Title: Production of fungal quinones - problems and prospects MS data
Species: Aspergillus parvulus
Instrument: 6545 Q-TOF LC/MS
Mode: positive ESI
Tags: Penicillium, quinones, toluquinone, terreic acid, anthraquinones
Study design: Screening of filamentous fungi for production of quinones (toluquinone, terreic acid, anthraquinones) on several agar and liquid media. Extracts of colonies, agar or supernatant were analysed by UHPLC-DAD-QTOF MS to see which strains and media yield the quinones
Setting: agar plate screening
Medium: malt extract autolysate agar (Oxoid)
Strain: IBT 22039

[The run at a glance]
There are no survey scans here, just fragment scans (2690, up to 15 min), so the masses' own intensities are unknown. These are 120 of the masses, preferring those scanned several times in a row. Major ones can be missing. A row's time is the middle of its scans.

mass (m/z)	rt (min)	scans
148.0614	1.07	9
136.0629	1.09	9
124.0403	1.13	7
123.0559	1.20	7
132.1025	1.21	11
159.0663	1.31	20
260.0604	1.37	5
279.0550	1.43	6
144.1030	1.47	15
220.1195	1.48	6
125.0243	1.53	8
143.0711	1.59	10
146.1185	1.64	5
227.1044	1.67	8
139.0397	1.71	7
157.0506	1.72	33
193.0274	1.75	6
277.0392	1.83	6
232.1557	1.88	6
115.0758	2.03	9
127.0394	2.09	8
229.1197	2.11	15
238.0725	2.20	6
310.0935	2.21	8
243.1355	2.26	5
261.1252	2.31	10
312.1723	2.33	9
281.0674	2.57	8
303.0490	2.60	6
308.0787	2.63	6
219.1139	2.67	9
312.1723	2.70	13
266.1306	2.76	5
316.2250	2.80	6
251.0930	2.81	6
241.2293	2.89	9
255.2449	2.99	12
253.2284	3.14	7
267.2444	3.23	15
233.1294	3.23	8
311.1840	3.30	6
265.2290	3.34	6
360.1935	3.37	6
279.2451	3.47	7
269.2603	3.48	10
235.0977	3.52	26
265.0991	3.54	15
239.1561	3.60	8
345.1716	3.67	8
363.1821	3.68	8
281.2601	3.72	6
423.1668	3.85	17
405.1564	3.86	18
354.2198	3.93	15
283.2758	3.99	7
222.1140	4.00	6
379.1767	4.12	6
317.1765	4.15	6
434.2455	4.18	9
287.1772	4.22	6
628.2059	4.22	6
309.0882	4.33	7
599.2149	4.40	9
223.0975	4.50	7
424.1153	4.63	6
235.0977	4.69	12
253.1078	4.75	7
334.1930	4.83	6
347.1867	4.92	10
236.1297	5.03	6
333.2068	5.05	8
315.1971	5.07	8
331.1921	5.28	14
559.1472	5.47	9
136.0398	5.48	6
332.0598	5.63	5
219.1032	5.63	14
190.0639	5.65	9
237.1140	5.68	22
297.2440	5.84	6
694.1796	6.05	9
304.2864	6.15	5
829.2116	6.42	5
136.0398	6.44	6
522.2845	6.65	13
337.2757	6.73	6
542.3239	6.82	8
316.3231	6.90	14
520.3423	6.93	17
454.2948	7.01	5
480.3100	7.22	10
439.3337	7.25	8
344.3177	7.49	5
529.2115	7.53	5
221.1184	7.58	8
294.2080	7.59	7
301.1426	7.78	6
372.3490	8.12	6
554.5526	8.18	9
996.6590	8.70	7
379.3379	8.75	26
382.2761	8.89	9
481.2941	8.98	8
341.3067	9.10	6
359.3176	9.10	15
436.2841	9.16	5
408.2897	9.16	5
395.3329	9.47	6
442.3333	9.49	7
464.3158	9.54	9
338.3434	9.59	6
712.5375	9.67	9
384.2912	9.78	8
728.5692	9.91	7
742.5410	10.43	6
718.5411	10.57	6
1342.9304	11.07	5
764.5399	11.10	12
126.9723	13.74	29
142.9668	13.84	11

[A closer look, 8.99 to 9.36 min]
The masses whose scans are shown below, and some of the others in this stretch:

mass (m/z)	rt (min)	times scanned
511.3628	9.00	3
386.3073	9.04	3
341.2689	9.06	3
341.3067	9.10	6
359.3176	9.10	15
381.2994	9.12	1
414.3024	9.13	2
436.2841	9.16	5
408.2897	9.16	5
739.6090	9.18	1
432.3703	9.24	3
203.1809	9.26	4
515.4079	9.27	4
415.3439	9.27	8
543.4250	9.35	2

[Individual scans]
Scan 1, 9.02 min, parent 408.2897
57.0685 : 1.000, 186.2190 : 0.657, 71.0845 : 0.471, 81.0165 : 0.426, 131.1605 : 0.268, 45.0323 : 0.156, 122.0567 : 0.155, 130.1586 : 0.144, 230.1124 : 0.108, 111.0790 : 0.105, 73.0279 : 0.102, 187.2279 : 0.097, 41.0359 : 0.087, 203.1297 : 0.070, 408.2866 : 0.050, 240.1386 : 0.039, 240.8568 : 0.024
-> Likely formula C25H39NO2 ([M+Na]+, ion C25H39NNaO2+). This ion alone may not settle the call.

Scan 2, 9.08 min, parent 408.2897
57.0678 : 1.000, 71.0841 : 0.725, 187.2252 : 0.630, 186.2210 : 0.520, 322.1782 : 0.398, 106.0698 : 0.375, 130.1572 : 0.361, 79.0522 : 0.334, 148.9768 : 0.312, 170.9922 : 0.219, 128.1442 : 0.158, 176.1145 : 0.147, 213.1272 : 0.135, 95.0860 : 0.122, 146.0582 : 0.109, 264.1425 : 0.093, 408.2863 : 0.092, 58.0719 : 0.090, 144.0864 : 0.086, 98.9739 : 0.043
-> Ion formula probably C25H39NNaO2+. This ion alone may not settle the call.

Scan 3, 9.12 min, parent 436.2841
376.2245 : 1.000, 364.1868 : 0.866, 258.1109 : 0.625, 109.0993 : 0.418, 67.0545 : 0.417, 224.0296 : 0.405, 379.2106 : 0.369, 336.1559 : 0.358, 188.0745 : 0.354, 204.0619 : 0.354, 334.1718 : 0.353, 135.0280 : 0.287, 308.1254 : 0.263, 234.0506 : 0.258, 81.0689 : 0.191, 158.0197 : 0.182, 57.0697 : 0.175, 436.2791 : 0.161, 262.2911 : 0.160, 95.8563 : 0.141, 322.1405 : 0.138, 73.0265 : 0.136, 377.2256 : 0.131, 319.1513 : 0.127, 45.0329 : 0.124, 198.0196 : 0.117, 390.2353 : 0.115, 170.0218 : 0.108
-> Neutral losses: C2H6O to 390.2353. Likely formula C26H39NO3 ([M+Na]+, ion C26H39NNaO3+). This ion alone may not settle the call.

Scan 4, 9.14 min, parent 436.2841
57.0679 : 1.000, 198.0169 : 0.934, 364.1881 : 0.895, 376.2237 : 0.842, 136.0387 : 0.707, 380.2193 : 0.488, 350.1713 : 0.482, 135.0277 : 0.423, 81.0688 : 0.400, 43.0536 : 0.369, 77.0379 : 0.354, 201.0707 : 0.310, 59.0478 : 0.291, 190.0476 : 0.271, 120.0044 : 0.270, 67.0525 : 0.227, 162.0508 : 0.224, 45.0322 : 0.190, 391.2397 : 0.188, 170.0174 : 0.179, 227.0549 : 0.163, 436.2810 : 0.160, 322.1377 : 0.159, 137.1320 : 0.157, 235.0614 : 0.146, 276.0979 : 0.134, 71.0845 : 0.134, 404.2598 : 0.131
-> Likely formula C26H39NO3 ([M+Na]+, ion C26H39NNaO3+). This ion alone may not settle the call.

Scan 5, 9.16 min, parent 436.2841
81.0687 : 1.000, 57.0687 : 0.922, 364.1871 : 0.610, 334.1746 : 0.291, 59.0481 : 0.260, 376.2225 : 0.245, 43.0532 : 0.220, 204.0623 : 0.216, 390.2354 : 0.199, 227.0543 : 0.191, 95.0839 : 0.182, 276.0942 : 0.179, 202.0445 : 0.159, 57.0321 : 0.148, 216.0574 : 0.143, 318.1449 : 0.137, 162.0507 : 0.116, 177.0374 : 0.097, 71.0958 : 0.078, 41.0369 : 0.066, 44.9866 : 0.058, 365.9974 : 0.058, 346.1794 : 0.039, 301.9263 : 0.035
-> Neutral losses: C2H6O to 390.2354. Likely formula C26H39NO3 ([M+Na]+, ion C26H39NNaO3+). This ion alone may not settle the call.

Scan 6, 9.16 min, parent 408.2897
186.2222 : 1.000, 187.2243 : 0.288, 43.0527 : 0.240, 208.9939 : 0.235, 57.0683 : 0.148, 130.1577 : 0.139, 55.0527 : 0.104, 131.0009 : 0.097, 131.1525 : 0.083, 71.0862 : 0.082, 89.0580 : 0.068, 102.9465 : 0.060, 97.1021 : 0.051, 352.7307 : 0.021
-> By mass alone: 131.1525 C7H19N2+, 130.1577 C8H20N+.

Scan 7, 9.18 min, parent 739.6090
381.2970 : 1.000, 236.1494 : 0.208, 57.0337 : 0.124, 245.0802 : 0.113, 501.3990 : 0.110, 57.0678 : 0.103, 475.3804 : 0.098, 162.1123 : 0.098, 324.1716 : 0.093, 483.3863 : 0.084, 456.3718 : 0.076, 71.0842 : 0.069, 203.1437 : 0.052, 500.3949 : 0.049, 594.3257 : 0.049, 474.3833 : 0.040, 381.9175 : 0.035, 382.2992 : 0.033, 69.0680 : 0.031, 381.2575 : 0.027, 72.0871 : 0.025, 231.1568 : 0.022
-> By mass alone: 162.1123 C7H16NO3+, 71.0842 C5H11+, 57.0337 C3H5O+.

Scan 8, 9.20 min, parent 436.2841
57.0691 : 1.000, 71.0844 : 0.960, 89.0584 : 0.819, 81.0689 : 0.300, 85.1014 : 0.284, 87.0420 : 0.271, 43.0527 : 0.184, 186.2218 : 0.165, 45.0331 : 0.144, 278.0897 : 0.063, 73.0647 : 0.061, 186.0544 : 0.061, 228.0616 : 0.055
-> Likely formula C26H39NO3 ([M+Na]+, ion C26H39NNaO3+). This ion alone may not settle the call.

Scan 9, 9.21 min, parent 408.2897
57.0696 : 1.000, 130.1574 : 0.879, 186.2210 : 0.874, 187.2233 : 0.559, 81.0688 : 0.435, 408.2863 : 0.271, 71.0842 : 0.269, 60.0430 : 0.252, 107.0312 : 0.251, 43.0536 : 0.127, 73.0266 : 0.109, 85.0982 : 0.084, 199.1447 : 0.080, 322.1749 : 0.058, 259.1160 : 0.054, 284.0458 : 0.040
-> By mass alone: 130.1574 C8H20N+, 81.0688 C6H9+, 71.0842 C5H11+, 60.0430 C2H6NO+, 57.0696 C4H9+.

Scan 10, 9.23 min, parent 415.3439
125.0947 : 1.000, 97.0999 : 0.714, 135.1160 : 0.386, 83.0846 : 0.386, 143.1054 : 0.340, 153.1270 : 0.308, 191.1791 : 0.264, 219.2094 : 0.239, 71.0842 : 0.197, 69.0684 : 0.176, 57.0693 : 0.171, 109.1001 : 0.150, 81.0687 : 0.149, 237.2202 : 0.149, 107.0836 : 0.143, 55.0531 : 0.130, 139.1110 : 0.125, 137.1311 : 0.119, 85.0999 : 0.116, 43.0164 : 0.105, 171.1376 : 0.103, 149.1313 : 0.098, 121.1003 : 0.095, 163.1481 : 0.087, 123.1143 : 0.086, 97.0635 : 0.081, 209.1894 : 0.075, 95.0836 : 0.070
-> Composition C24H47O5+; not identified further.

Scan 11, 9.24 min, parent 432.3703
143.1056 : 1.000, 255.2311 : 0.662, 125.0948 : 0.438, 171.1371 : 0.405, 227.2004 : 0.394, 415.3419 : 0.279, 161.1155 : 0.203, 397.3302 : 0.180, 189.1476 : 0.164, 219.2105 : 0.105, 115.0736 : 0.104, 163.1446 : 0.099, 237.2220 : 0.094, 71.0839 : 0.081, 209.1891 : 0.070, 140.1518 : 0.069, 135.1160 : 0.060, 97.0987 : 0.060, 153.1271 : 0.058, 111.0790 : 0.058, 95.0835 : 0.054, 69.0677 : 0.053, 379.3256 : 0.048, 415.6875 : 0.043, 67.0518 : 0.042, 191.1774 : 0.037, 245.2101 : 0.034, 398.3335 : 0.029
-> Peaks explained: 255.2311 C16H31O2+, 143.1056 C8H15O2+, 125.0948 C8H13O+. Likely formula C24H46O5 ([M+NH4]+, ion C24H50NO5+).

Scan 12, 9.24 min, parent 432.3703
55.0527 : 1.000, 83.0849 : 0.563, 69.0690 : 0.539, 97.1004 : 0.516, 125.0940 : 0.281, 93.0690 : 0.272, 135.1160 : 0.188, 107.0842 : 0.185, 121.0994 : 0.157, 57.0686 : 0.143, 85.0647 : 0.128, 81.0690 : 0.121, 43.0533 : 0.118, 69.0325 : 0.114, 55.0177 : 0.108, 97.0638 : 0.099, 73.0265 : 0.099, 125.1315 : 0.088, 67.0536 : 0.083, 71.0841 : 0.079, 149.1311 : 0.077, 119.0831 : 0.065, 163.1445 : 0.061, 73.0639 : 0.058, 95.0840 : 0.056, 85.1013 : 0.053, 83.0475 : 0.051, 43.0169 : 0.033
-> Fragment formulas: 97.1004 C7H13+, 83.0849 C6H11+, 69.0690 C5H9+. Likely formula C24H46O5 ([M+NH4]+, ion C24H50NO5+).

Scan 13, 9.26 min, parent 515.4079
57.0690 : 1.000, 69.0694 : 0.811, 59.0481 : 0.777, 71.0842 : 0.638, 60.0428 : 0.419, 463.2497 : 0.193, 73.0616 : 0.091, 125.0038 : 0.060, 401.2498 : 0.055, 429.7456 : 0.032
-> By mass alone: 71.0842 C5H11+, 69.0694 C5H9+, 59.0481 C3H7O+, 57.0690 C4H9+.

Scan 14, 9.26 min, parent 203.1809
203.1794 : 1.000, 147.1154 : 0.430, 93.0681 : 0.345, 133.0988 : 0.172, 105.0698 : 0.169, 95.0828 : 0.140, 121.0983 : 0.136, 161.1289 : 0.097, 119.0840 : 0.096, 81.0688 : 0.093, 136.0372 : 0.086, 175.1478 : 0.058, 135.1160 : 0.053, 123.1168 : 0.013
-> Neutral losses: C2H4 to 175.1478, C4H8 to 147.1154, C5H8 to 135.1160. Composition C15H23+; not identified further. This scan alone may not settle the call.

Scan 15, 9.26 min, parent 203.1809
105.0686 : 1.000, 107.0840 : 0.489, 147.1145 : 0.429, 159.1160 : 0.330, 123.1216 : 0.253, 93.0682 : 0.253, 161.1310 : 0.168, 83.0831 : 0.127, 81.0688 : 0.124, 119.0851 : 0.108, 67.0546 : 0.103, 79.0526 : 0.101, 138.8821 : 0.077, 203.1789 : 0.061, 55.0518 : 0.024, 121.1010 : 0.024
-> Fragment formulas: 161.1310 C12H17+, 159.1160 C12H15+, 107.0840 C8H11+, 105.0686 C8H9+, 93.0682 C7H9+, 81.0688 C6H9+. Composition C15H23+; not identified further.

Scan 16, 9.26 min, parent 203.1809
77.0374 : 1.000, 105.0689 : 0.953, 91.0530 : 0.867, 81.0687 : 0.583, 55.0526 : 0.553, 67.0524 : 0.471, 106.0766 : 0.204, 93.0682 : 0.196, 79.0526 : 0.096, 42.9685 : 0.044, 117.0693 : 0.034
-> Fragments: 105.0689 C8H9+, 91.0530 C7H7+, 81.0687 C6H9+, 77.0374 C6H5+. Composition C15H23+; not identified further.

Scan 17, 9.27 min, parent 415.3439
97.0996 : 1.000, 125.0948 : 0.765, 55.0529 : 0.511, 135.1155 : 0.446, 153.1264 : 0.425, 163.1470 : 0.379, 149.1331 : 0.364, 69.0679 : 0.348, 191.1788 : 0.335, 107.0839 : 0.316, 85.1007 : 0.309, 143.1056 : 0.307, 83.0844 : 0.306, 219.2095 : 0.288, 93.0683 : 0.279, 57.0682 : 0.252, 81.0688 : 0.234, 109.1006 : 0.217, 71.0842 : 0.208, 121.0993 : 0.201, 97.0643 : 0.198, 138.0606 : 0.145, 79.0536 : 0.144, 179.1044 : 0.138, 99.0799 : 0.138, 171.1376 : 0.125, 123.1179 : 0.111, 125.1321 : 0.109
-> Elutes with scan 11, and together they fit one molecule, C24H46O5, as [M+NH4]+ there and [M+H]+ here. The ion is then C24H47O5+.

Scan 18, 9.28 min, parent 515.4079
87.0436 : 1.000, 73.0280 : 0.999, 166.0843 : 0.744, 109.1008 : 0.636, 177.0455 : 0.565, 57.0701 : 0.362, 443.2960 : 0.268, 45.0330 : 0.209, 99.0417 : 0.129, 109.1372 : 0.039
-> By mass alone: 109.1008 C8H13+, 87.0436 C4H7O2+, 73.0280 C3H5O2+, 57.0701 C4H9+, 45.0330 C2H5O+.

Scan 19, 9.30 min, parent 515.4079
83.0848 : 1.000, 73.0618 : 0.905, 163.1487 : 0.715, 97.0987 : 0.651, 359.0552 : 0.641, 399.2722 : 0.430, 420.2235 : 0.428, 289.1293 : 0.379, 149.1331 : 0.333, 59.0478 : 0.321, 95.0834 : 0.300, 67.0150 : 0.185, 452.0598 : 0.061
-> By mass alone: 83.0848 C6H11+, 59.0478 C3H7O+.

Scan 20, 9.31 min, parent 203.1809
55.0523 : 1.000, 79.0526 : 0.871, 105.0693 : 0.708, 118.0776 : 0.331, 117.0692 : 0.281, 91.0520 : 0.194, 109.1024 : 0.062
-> Composition C15H23+; not identified further. This scan alone may not settle the call. Much of the strong signal is not assigned to this ion.

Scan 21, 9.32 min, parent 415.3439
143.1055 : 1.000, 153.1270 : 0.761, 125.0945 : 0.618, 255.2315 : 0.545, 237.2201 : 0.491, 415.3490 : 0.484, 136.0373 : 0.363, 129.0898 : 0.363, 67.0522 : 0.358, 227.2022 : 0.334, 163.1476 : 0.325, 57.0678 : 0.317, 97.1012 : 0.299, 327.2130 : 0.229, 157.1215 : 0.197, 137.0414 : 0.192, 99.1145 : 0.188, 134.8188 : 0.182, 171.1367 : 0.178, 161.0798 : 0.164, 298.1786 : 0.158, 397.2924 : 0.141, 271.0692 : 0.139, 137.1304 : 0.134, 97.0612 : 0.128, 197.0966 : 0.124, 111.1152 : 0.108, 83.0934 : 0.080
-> Elutes with scan 11, and the two masses fit one molecule, C24H46O5, as [M+NH4]+ there and [M+H]+ here. The ion is then C24H47O5+.

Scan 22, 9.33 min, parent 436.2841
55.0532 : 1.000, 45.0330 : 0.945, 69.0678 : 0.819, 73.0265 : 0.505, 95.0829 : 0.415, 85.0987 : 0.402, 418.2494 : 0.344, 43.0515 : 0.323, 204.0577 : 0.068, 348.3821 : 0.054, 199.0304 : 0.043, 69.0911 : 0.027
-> By mass alone: 55.0532 C4H7+, 45.0330 C2H5O+.

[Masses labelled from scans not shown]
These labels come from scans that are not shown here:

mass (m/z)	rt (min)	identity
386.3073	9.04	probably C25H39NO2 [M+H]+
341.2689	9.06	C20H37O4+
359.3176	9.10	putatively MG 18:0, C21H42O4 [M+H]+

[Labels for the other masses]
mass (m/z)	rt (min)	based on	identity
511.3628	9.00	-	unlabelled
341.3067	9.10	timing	probably [M+H-H2O]+ of the molecule that gives 359.3176 (putatively MG 18:0)
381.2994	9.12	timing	probably [M+Na]+ of the molecule that gives 359.3176 (putatively MG 18:0)
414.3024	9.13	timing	probably [M+H]+ of the molecule that gives 436.2841 (C26H39NO3)
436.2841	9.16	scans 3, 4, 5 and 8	probably C26H39NO3 [M+Na]+
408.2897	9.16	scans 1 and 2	probably C25H39NO2 [M+Na]+
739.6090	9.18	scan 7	unlabelled
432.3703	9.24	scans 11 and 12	probably C24H46O5 [M+NH4]+
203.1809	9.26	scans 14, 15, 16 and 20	probably C15H23+
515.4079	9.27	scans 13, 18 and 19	unlabelled
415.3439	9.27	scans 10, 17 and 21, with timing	probably [M+H]+ of the molecule that gives 432.3703 (C24H46O5)
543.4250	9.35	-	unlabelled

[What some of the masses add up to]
- At 9.10 min, 3 masses probably come from one molecule, putatively MG 18:0 (C21H42O4): 359.3176 [M+H]+, 381.2994 [M+Na]+ and 341.3067 [M+H-H2O]+.
- At 9.16 min, 2 masses probably come from one molecule, C26H39NO3: 436.2841 [M+Na]+ and 414.3024 [M+H]+.
- At 9.24 min, 2 masses probably come from one molecule, C24H46O5: 432.3703 [M+NH4]+ and 415.3439 [M+H]+.